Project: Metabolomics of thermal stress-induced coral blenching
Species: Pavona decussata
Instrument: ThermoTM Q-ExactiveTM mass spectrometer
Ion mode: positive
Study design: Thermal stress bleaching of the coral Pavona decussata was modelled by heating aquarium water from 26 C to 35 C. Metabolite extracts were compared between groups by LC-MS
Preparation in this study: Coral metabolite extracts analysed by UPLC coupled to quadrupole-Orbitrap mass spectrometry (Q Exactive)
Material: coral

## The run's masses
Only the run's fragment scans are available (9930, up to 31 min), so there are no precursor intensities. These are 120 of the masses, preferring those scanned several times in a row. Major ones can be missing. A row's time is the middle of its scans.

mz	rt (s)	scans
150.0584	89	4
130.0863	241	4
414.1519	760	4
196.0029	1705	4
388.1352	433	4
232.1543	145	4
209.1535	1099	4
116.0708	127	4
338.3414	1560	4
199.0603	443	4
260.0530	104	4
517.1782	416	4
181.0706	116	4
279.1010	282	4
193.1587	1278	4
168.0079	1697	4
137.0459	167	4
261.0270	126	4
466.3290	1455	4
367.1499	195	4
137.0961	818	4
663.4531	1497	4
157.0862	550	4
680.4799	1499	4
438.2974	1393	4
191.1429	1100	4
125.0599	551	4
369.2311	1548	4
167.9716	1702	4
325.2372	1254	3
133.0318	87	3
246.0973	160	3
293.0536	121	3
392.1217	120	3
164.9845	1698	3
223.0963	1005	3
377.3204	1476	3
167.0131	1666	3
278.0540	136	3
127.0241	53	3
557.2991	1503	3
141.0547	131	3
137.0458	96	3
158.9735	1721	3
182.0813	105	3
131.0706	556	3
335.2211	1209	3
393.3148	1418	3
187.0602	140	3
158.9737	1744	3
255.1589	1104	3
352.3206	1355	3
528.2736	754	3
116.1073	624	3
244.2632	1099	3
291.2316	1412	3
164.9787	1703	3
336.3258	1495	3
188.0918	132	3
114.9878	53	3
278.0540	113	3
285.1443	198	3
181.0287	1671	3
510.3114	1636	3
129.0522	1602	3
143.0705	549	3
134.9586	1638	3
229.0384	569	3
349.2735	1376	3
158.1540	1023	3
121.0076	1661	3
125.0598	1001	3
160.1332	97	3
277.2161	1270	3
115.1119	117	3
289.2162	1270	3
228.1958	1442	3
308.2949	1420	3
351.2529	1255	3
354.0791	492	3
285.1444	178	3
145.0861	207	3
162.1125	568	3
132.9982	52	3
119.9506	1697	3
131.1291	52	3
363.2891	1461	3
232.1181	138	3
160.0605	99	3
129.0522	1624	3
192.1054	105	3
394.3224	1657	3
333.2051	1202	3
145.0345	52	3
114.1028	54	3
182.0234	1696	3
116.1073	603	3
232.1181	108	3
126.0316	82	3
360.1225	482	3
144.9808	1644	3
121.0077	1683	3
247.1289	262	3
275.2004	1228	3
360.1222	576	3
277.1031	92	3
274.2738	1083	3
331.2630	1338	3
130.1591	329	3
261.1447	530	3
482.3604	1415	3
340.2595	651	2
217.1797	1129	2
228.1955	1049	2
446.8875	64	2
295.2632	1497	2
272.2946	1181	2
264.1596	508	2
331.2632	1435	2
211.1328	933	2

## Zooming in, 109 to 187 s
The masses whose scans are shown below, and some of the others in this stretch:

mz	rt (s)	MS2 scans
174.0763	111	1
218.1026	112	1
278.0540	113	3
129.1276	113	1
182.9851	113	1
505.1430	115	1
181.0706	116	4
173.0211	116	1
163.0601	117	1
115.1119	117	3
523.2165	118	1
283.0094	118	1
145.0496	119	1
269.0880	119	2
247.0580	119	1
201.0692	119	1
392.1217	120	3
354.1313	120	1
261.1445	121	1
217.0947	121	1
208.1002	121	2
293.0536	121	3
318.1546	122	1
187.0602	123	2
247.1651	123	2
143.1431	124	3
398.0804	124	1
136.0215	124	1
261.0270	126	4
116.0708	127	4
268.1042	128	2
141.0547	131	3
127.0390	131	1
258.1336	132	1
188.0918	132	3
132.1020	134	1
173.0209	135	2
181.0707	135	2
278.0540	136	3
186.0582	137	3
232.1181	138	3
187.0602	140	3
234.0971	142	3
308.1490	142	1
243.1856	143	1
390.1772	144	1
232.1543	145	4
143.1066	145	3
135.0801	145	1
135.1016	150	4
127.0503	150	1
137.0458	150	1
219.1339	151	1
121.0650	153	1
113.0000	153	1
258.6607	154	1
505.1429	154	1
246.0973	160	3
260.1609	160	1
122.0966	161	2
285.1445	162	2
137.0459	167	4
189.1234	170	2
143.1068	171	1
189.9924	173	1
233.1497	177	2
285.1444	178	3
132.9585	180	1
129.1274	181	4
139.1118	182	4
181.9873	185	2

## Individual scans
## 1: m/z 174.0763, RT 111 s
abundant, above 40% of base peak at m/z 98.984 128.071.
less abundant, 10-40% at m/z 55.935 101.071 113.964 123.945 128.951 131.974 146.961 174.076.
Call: Ion C7H12NO4+, likely [M+H]+ of C7H11NO4; structure open. Much of the strong signal is not assigned to this ion.

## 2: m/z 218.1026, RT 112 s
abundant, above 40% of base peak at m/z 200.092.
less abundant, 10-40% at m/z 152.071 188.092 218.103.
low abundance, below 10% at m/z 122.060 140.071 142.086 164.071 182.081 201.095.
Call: Ion C9H16NO5+, likely [M+H]+ of C9H15NO5; structure open. Estimated probability 0.72.
Peaks: 218.103: precursor; 200.092: C9H14NO4+ (loss of H2O); 188.092: C8H14NO4+ (loss of CH2O); 182.081: C9H12NO3+ (loss of 2 H2O); 164.071: C9H10NO2+ (loss of 3 H2O); 152.071: C8H10NO2+; 142.086: C7H12NO2+ (loss of C2H4O3); 140.071: C7H10NO2+ (loss of C2H6O3)
Structure candidates for C9H15NO5 [M+H]+, most likely first: COC1=C(NCO)CC(O)(CO)CC1=O (in silico) (0.20); O=C1CCC2(CO)C(O)C(O)C(O)CN12 (0.05); other (0.75)

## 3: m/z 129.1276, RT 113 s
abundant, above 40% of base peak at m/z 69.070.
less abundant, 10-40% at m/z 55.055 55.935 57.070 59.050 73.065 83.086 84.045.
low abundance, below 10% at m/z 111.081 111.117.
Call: Ion C8H17O+, likely [M+H]+ of C8H16O; structure open. Estimated probability 0.97.
Peaks: 111.117: C8H15+ (loss of H2O); 83.086: C6H11+ (loss of C2H6O); 73.065: C4H9O+ (loss of C4H8); 69.070: C5H9+ (loss of C3H8O); 59.050: C3H7O+ (loss of C5H10); 57.070: C4H9+ (loss of C4H8O); 55.055: C4H7+ (loss of C4H10O)
Structure candidates for C8H16O [M+H]+, most likely first: 1-Octen-3-ol, C=CC(O)CCCCC (0.06); 2,5-dimethylhexanal, CC(C)CCC(C)C=O (0.04); 2-methylheptanal, CCCCCC(C)C=O (0.03); other (0.87)

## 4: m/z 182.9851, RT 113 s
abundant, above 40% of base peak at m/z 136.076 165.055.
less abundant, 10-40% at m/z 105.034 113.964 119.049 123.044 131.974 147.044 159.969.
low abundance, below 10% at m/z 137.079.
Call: Formula: undetermined. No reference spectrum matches.

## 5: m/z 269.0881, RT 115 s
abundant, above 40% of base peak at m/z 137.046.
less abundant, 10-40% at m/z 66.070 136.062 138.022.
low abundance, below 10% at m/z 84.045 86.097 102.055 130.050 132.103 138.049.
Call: [M+H]+ of C10H12N4O5, probably Inosine, O=c1nc[nH]c2c1ncn2C1OC(CO)C(O)C1O. Estimated probability 0.88. Likely class: Purine nucleosides.
Peaks: 137.046: C5H5N4O+ (piece *n1cnc2c(=O)nc[nH]c21); 130.050: C5H8NO3+ (loss of C5H5N3O2)
Structure candidates for C10H12N4O5 [M+H]+, most likely first: Inosine, O=c1nc[nH]c2c1ncn2C1OC(CO)C(O)C1O (0.88); other (0.12)

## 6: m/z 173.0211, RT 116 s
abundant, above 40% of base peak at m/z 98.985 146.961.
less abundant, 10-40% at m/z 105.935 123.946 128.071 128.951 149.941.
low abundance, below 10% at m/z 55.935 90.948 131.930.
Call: Ion C3H10O6P+, likely [M+H]+ of C3H9O6P; structure open. Much of the strong signal is not assigned to this ion.

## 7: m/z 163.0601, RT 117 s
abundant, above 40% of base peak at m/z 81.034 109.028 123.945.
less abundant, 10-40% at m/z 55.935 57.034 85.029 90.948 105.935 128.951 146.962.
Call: The ion is C6H11O5+.

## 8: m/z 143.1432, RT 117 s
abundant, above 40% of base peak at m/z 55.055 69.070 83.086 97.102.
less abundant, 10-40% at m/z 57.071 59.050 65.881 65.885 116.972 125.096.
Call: Ion C9H19O+, likely [M+H]+ of C9H18O; structure open. Estimated probability 0.97.
Peaks: 97.102: C7H13+ (loss of C2H6O); 83.086: C6H11+ (loss of C3H8O); 69.070: C5H9+ (loss of C4H10O); 59.050: C3H7O+ (loss of C6H12); 57.071: C4H9+ (loss of C5H10O); 55.055: C4H7+ (loss of C5H12O)

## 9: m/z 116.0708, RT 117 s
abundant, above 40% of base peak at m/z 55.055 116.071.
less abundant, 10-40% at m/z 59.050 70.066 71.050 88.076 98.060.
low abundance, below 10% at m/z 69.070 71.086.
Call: The ion is C5H10NO2+. Estimated probability 1.00.
Peaks: 116.071: precursor; 98.060: C5H8NO+ (loss of H2O); 88.076: C4H10NO+ (loss of CO); 71.050: C4H7O+ (loss of CH3NO); 70.066: C4H8N+ (loss of CH2O2); 59.050: C3H7O+ (loss of C2H3NO); 55.055: C4H7+ (loss of CH3NO2)

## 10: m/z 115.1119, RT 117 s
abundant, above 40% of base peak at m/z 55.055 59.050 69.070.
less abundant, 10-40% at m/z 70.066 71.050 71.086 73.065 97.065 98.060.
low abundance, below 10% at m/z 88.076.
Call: Precursor loses C3H6 to 73.065, C2H6O to 69.070, C4H8 to 59.050. Fragments with one fitting formula: 73.065 C4H9O+, 71.086 C5H11+, 71.050 C4H7O+, 70.066 C4H8N+, 69.070 C5H9+, 59.050 C3H7O+, 55.055 C4H7+. Possible markers: 70.066 (proline immonium). Formula: undetermined. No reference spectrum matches.

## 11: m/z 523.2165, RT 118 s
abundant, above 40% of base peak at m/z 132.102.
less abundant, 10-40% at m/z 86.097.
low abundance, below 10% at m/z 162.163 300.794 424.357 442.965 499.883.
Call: Fragments with one fitting formula: 132.102 C6H14NO2+, 86.097 C5H12N+. Possible markers: 86.097 (leucine or isoleucine immonium). Formula: undetermined. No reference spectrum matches.

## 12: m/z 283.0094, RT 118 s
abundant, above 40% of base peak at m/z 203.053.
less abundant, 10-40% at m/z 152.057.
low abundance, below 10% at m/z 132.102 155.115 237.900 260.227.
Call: Precursor loses SO3 to 203.053. Formula candidates: C12H11O4S2+ 0.10. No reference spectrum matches.

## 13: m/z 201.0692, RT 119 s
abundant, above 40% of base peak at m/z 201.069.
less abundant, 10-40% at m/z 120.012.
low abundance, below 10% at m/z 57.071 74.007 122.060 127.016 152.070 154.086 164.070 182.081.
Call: Fragments with one fitting formula: 122.060 C7H8NO+, 57.071 C4H9+. Formula: undetermined. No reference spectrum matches.

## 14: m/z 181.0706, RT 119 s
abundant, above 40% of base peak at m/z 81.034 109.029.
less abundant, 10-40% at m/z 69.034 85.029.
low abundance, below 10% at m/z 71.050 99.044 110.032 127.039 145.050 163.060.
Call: Formula C6H12O6, ion [M+H]+. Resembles myo-Inositol (OC1C(O)C(O)C(O)C(O)C1O) but not peak for peak; possibly an isomer. Compound class: Organic oxygen compounds > Organooxygen compounds.
Peaks: 163.060: C6H11O5+ (loss of H2O); 145.050: C6H9O4+ (loss of 2 H2O); 127.039: C6H7O3+ (loss of 3 H2O); 109.029: C6H5O2+; 99.044: C5H7O2+; 85.029: C4H5O2+; 81.034: C5H5O+; 71.050: C4H7O+ (loss of C2H6O5); 69.034: C4H5O+

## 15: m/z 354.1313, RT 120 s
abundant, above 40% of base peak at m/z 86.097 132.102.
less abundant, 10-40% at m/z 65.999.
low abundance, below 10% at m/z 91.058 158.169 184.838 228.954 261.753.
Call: Fragments with one fitting formula: 132.102 C6H14NO2+, 86.097 C5H12N+. Possible markers: 86.097 (leucine or isoleucine immonium). Formula: undetermined. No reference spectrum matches.

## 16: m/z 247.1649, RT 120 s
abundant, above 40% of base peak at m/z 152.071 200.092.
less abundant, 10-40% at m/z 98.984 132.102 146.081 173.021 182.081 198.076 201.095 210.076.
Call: The ion is C11H23N2O4+. This scan alone may not settle the call.

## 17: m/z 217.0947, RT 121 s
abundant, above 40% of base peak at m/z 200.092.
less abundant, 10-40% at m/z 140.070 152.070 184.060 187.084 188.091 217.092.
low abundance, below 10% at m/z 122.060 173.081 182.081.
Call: Precursor loses CH2O to 187.084. Formula: undetermined. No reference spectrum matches.

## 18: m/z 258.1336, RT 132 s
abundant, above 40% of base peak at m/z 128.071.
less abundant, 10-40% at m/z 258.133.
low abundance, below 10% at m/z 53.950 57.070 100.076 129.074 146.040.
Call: Tentative composition C12H20NO5+. Estimated probability 0.66.
Peaks: 258.133: precursor; 128.071: C6H10NO2+ (loss of C6H10O3); 100.076: C5H10NO+ (loss of C7H10O4)

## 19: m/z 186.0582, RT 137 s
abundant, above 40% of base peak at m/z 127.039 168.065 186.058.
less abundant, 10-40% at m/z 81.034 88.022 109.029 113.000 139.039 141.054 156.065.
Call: Fragments with one fitting formula: 109.029 C6H5O2+, 81.034 C5H5O+. Formula: undetermined. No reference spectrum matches.

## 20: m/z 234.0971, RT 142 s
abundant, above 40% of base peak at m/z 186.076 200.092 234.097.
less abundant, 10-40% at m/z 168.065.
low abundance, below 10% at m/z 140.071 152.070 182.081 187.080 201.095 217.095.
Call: Ion C9H16NO6+, likely [M+H]+ of C9H15NO6; structure open. Estimated probability 0.76.
Peaks: 234.097: precursor; 186.076: C8H12NO4+ (loss of CH4O2); 168.065: C8H10NO3+; 140.071: C7H10NO2+ (loss of C2H6O4)

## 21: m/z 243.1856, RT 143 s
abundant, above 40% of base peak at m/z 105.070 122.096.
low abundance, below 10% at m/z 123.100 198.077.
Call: The ion is C16H23N2+. Estimated probability 0.96.
Peaks: 122.096: C8H12N+ (loss of C8H11N); 105.070: C8H9+ (loss of C8H14N2)

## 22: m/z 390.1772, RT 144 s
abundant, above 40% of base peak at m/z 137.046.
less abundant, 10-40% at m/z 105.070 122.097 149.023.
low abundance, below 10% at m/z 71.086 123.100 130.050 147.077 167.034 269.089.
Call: Tentative composition C18H24N5O5+. Estimated probability 0.76.
Peaks: 149.023: C8H5O3+; 137.046: C5H5N4O+; 122.097: C8H12N+; 105.070: C8H9+

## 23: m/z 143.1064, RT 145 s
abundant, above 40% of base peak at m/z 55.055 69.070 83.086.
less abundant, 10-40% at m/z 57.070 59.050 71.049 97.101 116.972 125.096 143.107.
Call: Ion C8H15O2+, likely [M+H]+ of C8H14O2; structure open. Estimated probability 0.75.
Peaks: 143.107: precursor; 125.096: C8H13O+ (loss of H2O); 97.101: C7H13+ (loss of CH2O2); 83.086: C6H11+ (loss of C2H4O2); 71.049: C4H7O+ (loss of C4H8O); 69.070: C5H9+ (loss of C3H6O2); 59.050: C3H7O+ (loss of C5H8O); 57.070: C4H9+ (loss of C4H6O2); 55.055: C4H7+ (loss of C4H8O2)

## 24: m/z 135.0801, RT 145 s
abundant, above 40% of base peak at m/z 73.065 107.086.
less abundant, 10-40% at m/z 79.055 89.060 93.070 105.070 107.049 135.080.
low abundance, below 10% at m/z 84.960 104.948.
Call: The ion is C9H11O+. Estimated probability 1.00.
Peaks: 135.080: precursor; 107.086: C8H11+ (loss of CO); 107.049: C7H7O+ (loss of C2H4); 105.070: C8H9+ (loss of CH2O); 93.070: C7H9+ (loss of C2H2O); 79.055: C6H7+ (loss of C3H4O)
Structure candidates for C9H10O [M+H]+, most likely first: Cinnamic alcohol, OCC=Cc1ccccc1 (0.06); Allyl phenyl ether, C=CCOc1ccccc1 (0.06); other (0.88)

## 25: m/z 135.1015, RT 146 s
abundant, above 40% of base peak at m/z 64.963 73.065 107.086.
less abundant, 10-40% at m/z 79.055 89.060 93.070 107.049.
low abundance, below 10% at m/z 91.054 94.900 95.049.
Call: [M+H]+ of C6H14O3, probably 2-(2-Ethoxyethoxy)ethanol, CCOCCOCCO.

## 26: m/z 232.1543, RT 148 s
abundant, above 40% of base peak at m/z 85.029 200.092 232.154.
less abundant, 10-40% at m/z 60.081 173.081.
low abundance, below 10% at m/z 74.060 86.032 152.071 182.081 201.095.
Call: [M+H]+ of CAR 4:0, C11H21NO4 (rule-based lipid annotation).
Peaks: 232.154: precursor; 173.081: C8H13O4+ (loss of C3H9N); 85.029: C4H5O2+ (loss of C7H17NO2); 60.081: C3H10N+ (loss of C8H12O4)

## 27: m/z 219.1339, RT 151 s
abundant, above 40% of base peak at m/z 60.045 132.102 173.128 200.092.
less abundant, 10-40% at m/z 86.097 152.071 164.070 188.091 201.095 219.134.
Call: [M+H]+ of C9H18N2O4; a weak lead is Serylleucine, CC(C)CC(NC(=O)C(N)CO)C(=O)O or something close to it. Estimated probability 0.61. Likely class: Carboxylic acids and derivatives.
Peaks: 219.134: precursor; 173.128: C8H17N2O2+ (loss of CH2O2); 152.071: C8H10NO2+; 132.102: C6H14NO2+ (loss of C3H5NO2); 86.097: C5H12N+ (loss of C4H7NO4); 60.045: C2H6NO+ (loss of C7H13NO3)

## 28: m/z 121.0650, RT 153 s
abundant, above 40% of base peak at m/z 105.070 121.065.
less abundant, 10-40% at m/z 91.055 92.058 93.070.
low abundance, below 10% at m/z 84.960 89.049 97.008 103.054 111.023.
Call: The ion is C8H9O+.

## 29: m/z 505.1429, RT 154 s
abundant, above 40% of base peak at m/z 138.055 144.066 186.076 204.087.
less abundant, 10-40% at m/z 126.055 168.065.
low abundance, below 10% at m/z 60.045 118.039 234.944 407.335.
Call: Ion C16H30N2O14P+, likely [M+H]+ of C16H29N2O14P; structure open. Estimated probability 0.96. Likely class: Organooxygen compounds.
Peaks: 204.087: C8H14NO5+; 186.076: C8H12NO4+; 168.065: C8H10NO3+; 144.066: C6H10NO3+; 138.055: C7H8NO2+; 126.055: C6H8NO2+; 60.045: C2H6NO+
Structure candidates for C16H29N2O14P [M+H]+, most likely first: CC(=O)NC1C(OP(=O)(O)OC2OC(CO)C(O)C(O)C2NC(C)=O)OC(CO)C(O)C1O (0.22); other (0.78)

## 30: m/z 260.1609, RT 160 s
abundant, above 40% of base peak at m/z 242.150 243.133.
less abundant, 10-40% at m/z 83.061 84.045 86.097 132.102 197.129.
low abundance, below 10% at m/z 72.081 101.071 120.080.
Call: Ion C11H22N3O4+, likely [M+H]+ of C11H21N3O4; structure open. Estimated probability 0.95. Likely class: Carboxylic acids and derivatives.
Peaks: 242.150: C11H20N3O3+ (loss of H2O); 197.129: C10H17N2O2+ (loss of CH5NO2); 132.102: C6H14NO2+ (loss of C5H8N2O2); 120.080: C8H10N+; 101.071: C4H9N2O+ (loss of C7H13NO3); 86.097: C5H12N+ (loss of C6H10N2O4); 84.045: C4H6NO+ (loss of C7H16N2O3); 83.061: C4H7N2+ (loss of C7H15NO4); 72.081: C4H10N+ (loss of C7H12N2O4)
Structure candidates for C11H21N3O4 [M+H]+, most likely first: Gln-Ile, CCC(C)C(NC(=O)C(N)CCC(N)=O)C(=O)O (0.10); Gln-Leu, CC(C)CC(NC(=O)C(N)CCC(N)=O)C(=O)O (0.06); other (0.84)

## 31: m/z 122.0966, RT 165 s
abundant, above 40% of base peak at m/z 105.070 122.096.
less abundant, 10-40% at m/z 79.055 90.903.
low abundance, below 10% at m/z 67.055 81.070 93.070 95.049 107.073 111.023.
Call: The ion is C8H12N+. Estimated probability 1.00.
Peaks: 122.096: precursor; 105.070: C8H9+ (loss of NH3); 93.070: C7H9+ (loss of CH3N); 81.070: C6H9+ (loss of C2H3N); 79.055: C6H7+ (loss of C2H5N); 67.055: C5H7+ (loss of C3H5N)

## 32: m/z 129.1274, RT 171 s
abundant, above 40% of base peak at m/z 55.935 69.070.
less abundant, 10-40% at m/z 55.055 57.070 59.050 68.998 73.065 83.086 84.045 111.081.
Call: Ion C8H17O+, likely [M+H]+ of C8H16O; structure open. Estimated probability 0.98.
Peaks: 83.086: C6H11+ (loss of C2H6O); 73.065: C4H9O+ (loss of C4H8); 69.070: C5H9+ (loss of C3H8O); 59.050: C3H7O+ (loss of C5H10); 57.070: C4H9+ (loss of C4H8O); 55.055: C4H7+ (loss of C4H10O)
Structure candidates for C8H16O [M+H]+, most likely first: 1-Octen-3-ol, C=CC(O)CCCCC (0.09); 2,5-dimethylhexanal, CC(C)CCC(C)C=O (0.04); 2-methylheptanal, CCCCCC(C)C=O (0.03); other (0.84)

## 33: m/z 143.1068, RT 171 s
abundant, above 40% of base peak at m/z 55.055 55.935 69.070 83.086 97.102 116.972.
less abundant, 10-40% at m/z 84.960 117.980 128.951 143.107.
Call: Precursor loses CH2O2 to 97.102, C2H4O2 to 83.086. Fragments with one fitting formula: 97.102 C7H13+, 83.086 C6H11+, 69.070 C5H9+, 55.055 C4H7+. Formula: undetermined. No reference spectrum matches.

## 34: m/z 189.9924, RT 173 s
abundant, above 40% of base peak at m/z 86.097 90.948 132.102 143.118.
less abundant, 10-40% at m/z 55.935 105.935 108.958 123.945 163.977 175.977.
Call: Probably not a sample metabolite as such: iron adduct ion, FeC5H10O4+. Estimated probability 0.97.

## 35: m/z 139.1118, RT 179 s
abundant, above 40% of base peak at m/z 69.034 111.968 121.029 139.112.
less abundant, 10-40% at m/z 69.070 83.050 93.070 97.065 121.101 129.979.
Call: The ion is C9H15O+.

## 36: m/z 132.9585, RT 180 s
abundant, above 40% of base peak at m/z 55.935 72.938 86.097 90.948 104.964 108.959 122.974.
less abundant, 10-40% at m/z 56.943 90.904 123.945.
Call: Likely inorganic or metal-containing ion. Estimated probability 0.80.

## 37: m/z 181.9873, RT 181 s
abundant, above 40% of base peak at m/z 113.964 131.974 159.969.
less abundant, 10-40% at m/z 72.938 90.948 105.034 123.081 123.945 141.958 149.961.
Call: Likely inorganic or metal-containing ion. Estimated probability 0.80.

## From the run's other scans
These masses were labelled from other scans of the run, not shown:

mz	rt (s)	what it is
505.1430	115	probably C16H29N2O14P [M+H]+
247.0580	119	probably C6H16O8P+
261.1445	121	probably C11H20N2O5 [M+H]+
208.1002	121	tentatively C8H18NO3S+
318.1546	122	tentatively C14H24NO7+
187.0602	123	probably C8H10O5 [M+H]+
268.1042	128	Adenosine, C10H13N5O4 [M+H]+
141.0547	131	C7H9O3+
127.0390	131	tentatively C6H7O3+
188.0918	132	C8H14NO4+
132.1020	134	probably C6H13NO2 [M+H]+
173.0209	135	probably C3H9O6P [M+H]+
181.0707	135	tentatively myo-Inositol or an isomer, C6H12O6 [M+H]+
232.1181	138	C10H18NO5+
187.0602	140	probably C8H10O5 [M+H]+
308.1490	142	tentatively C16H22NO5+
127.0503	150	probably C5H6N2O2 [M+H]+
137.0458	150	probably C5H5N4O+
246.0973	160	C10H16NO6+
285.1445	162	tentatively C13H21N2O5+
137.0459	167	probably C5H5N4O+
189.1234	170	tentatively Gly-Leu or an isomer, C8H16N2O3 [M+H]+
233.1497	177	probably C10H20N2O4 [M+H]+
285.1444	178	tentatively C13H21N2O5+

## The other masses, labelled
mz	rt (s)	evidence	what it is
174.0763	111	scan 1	probably C7H11NO4 [M+H]+ (the spectrum may be mixed)
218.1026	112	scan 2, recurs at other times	probably C9H15NO5 [M+H]+ (perhaps background, or a peak's tail)
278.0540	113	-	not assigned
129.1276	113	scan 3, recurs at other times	probably C8H16O [M+H]+ (perhaps background, or a peak's tail)
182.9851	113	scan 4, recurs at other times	not assigned (perhaps background, or a peak's tail)
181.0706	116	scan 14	tentatively myo-Inositol or an isomer, C6H12O6 [M+H]+
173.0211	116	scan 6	probably C3H9O6P [M+H]+ (the spectrum may be mixed)
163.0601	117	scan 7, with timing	probably [M+H-H2O]+ of the molecule that gives 181.0706 (tentatively myo-Inositol or an isomer)
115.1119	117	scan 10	not assigned
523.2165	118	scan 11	not assigned
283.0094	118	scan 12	not assigned
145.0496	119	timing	probably [M+H-2H2O]+ of the molecule that gives 181.0706 (tentatively myo-Inositol or an isomer)
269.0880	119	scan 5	likely Inosine, C10H12N4O5 [M+H]+
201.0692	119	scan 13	not assigned
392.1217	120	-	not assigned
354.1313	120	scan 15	not assigned
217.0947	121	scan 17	not assigned
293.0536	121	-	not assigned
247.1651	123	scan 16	probably C11H23N2O4+
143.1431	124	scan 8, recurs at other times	probably C9H18O [M+H]+ (perhaps background, or a peak's tail)
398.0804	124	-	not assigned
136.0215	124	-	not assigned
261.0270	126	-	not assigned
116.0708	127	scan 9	C5H10NO2+
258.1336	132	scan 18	tentatively C12H20NO5+
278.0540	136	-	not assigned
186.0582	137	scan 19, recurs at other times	not assigned (perhaps background, or a peak's tail)
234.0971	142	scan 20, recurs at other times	probably C9H15NO6 [M+H]+ (perhaps background, or a peak's tail)
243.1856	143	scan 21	C16H23N2+
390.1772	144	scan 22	tentatively C18H24N5O5+
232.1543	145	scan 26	CAR 4:0, C11H21NO4 [M+H]+
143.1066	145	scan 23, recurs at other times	probably C8H14O2 [M+H]+ (perhaps background, or a peak's tail)
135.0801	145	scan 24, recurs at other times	C9H11O+ (perhaps background, or a peak's tail)
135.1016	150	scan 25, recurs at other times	likely 2-(2-Ethoxyethoxy)ethanol, C6H14O3 [M+H]+, usually a lab contaminant (perhaps background, or a peak's tail)
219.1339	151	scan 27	tentatively Serylleucine or an isomer, C9H18N2O4 [M+H]+
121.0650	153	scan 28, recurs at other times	probably C8H9O+ (perhaps background, or a peak's tail)
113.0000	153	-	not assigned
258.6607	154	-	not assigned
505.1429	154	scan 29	probably C16H29N2O14P [M+H]+
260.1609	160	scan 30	probably C11H21N3O4 [M+H]+
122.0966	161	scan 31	C8H12N+
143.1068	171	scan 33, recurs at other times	not assigned (perhaps background, or a peak's tail)
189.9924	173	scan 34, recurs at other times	probably an iron adduct ion (perhaps background, or a peak's tail)
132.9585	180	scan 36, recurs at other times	probably an inorganic or metal-containing ion (perhaps background, or a peak's tail)
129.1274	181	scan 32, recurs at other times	probably C8H16O [M+H]+ (perhaps background, or a peak's tail)
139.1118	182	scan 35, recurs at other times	probably C9H15O+ (perhaps background, or a peak's tail)
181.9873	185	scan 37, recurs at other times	probably an inorganic or metal-containing ion (perhaps background, or a peak's tail)

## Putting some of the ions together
- At 116 s, 3 masses probably come from one molecule, tentatively myo-Inositol or an isomer (C6H12O6): 181.0706 [M+H]+, 163.0601 [M+H-H2O]+ and 145.0496 [M+H-2H2O]+.